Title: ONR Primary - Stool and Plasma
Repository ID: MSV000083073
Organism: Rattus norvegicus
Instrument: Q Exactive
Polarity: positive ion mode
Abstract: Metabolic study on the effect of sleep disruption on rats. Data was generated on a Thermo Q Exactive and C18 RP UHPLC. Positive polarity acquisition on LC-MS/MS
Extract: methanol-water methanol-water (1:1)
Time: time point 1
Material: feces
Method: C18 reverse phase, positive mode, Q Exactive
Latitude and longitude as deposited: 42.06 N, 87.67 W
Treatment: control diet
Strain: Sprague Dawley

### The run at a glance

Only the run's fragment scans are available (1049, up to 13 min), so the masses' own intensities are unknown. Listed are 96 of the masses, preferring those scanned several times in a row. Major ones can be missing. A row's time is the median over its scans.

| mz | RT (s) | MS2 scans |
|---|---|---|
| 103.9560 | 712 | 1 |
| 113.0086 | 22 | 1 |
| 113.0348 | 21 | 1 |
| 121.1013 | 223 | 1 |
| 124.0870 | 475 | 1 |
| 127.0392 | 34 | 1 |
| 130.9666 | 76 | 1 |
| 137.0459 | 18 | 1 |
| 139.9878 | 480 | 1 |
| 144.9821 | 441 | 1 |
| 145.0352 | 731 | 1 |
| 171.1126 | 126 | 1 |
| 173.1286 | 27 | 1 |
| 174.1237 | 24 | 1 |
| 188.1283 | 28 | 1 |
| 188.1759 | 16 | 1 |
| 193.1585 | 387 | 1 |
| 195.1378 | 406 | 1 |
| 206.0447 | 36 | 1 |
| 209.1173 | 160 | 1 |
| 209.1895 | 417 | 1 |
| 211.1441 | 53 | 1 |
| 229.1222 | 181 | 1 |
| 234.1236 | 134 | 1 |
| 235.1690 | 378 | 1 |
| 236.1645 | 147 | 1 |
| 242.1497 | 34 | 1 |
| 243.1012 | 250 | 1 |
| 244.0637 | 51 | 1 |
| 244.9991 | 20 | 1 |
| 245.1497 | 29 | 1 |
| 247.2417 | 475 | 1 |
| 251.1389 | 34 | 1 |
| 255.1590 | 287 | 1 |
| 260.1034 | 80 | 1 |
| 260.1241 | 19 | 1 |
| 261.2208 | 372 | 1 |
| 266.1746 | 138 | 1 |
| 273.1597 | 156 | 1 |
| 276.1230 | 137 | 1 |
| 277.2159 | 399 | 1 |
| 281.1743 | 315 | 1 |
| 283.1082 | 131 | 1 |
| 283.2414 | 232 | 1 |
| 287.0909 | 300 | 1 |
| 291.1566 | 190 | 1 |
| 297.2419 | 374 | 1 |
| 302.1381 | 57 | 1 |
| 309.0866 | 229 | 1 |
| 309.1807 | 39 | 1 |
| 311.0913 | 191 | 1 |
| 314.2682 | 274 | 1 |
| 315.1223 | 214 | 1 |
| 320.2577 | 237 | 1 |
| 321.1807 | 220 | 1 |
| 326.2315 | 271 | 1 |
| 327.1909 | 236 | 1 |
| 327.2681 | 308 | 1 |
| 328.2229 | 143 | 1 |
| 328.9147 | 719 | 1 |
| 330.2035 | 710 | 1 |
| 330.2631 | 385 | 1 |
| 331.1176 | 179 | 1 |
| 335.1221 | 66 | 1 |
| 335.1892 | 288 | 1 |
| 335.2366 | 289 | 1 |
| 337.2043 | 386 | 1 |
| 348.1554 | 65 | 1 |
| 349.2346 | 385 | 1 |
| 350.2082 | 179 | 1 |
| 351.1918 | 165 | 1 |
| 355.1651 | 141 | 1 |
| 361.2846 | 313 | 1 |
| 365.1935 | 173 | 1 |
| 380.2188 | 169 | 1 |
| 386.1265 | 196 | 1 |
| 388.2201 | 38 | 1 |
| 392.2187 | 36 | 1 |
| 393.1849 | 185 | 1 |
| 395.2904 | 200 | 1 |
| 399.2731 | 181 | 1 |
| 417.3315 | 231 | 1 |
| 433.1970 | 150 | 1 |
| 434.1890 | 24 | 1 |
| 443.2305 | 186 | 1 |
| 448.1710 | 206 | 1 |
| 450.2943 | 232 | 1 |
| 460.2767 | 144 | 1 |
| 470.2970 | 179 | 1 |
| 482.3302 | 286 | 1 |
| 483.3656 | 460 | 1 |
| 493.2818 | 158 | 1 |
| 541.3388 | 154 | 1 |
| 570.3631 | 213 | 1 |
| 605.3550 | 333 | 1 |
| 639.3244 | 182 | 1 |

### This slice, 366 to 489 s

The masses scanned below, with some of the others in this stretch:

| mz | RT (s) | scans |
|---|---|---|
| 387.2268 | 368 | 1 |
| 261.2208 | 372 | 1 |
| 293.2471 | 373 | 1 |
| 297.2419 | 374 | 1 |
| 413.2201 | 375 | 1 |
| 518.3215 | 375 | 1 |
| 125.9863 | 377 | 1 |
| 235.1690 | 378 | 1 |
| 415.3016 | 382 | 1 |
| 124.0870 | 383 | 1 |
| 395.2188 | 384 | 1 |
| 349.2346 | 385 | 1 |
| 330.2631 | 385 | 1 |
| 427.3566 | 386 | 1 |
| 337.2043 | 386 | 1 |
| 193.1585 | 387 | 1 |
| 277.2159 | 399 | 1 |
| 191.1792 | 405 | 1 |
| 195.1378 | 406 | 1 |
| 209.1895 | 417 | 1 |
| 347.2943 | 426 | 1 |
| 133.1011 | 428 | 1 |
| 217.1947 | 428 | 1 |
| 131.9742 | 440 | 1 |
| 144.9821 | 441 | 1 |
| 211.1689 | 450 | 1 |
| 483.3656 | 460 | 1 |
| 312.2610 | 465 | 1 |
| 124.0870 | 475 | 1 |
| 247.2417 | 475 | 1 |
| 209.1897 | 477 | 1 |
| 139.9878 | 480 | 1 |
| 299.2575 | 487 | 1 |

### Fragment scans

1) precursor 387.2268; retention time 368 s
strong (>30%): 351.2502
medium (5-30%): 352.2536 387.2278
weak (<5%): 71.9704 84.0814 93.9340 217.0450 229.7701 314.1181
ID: Best ion formula, uncertain: C19H37ClNaO4+. (p = 0.57).
Chance of each structure for C19H37ClO4 [M+Na]+:
- methyl 9-chloro-10,12-dihydroxyoctadecanoate, CCCCCCC(O)CC(O)C(Cl)CCCCCCCC(=O)OC 7%
- methyl 10-chloro-9,12-dihydroxyoctadecanoate, CCCCCCC(O)CC(Cl)C(O)CCCCCCCC(=O)OC 3%
- none of these 90%

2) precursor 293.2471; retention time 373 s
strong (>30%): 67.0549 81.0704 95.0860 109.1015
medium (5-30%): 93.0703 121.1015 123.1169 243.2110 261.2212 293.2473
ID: Tentatively the lipid FA 18:3 methyl ester (C19H32O2, [M+H]+). (p = 0.59)

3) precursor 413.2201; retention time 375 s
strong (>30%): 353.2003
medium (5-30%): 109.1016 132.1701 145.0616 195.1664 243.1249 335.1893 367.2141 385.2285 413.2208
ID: Mass differences fit C2H4O2 to 353.2003. By mass alone: 109.1016 C8H13+.

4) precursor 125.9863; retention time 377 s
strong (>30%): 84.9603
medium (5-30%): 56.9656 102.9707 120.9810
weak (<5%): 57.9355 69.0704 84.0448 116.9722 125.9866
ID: Probably not a sample metabolite as such: calcium adduct ion, CaC3H4NO2+. (p = 0.65)

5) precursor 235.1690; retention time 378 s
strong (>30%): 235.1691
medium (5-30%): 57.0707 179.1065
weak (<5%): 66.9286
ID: Fragments: 179.1065 C11H15O2+, 57.0707 C4H9+. Tentatively 3,5-Ditert-butyl-4-hydroxybenzaldehyde, CC(C)(C)c1cc(C=O)cc(C(C)(C)C)c1O or a related isomer (C15H22O2, [M+H]+). (p = 0.52).
Chance of each structure for C15H22O2 [M+H]+:
- 3,5-Ditert-butyl-4-hydroxybenzaldehyde, CC(C)(C)c1cc(C=O)cc(C(C)(C)C)c1O 48%
- 1-(4-butoxyphenyl)pentan-1-one, CCCCOc1ccc(C(=O)CCCC)cc1 13%
- 3,5-Di-tert-butylsalicylaldehyde, CC(C)(C)c1cc(C=O)c(O)c(C(C)(C)C)c1 13%
- none of these 26%

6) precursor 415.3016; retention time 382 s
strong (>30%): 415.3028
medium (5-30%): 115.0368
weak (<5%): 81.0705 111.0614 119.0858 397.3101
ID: By mass alone: 119.0858 C9H11+, 81.0705 C6H9+.

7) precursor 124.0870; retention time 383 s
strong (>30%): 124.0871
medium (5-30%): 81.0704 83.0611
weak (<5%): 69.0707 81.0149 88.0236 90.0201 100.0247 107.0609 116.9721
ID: Fragment formulas: 107.0609 C6H7N2+, 83.0611 C4H7N2+, 69.0707 C5H9+. Best ion formula, uncertain: C6H10N3+.

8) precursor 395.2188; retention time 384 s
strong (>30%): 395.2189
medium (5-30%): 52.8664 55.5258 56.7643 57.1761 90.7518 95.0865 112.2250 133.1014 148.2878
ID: Best ion formula, uncertain: C23H32NaO4+. A better scan would help confirm this.

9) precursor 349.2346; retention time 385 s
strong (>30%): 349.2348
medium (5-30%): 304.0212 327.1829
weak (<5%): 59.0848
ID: Composition C19H34NaO4+; not identified further. This ion alone may not settle the call.

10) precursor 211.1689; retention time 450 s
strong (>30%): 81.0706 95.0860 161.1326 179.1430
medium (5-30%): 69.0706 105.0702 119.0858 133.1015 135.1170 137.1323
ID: Fragments: 179.1430 C12H19O+, 161.1326 C12H17+, 95.0860 C7H11+, 81.0706 C6H9+. Tentatively the lipid FA 12:2 methyl ester (C13H22O2, [M+H]+). (p = 0.53)

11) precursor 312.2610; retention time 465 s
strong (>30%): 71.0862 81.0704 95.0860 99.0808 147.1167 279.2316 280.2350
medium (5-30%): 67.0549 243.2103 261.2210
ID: Best ion formula, uncertain: C19H35O3+. What was isolated is the M+1 isotope of that ion. (p = 0.56)

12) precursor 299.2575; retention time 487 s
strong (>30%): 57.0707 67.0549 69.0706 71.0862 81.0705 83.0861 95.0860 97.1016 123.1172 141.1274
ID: Assigned ions: 141.1274 C9H17O+, 81.0705 C6H9+, 71.0862 C5H11+, 57.0707 C4H9+. Ion C18H35O3+, likely [M+H]+ of C18H34O3; structure open. (p = 0.83) Class: Fatty Acyls.

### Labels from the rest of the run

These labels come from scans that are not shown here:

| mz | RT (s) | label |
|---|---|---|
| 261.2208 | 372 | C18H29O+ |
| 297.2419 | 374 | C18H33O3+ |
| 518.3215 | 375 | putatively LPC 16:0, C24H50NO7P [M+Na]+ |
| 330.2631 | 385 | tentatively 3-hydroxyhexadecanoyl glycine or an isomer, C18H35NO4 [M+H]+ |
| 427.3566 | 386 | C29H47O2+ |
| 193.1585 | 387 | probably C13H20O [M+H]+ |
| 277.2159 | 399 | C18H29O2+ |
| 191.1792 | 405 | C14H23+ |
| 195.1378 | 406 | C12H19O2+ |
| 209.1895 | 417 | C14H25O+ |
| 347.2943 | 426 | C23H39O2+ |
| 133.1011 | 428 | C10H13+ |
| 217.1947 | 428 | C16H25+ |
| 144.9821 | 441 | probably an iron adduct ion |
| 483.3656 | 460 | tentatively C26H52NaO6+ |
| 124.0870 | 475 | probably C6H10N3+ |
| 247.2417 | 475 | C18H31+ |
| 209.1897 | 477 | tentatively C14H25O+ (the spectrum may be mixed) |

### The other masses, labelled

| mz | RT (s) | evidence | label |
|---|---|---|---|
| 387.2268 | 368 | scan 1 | tentatively C19H37ClNaO4+ |
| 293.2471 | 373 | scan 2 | tentatively FA 18:3 methyl ester, C19H32O2 [M+H]+ |
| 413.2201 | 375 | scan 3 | unknown |
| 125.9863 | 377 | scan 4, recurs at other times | probably a calcium adduct ion (perhaps background, or a peak's tail) |
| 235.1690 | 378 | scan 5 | tentatively 3,5-Ditert-butyl-4-hydroxybenzaldehyde or an isomer, C15H22O2 [M+H]+, usually a lab contaminant |
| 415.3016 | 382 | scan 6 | unknown |
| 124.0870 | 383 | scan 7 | tentatively C6H10N3+ |
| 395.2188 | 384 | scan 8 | tentatively C23H32NaO4+ |
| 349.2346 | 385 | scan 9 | probably C19H34NaO4+ |
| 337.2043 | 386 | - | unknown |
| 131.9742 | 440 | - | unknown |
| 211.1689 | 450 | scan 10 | tentatively FA 12:2 methyl ester, C13H22O2 [M+H]+ |
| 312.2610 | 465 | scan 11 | perhaps an isotope peak of C19H35O3+ |
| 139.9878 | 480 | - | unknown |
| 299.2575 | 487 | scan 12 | probably C18H34O3 [M+H]+ |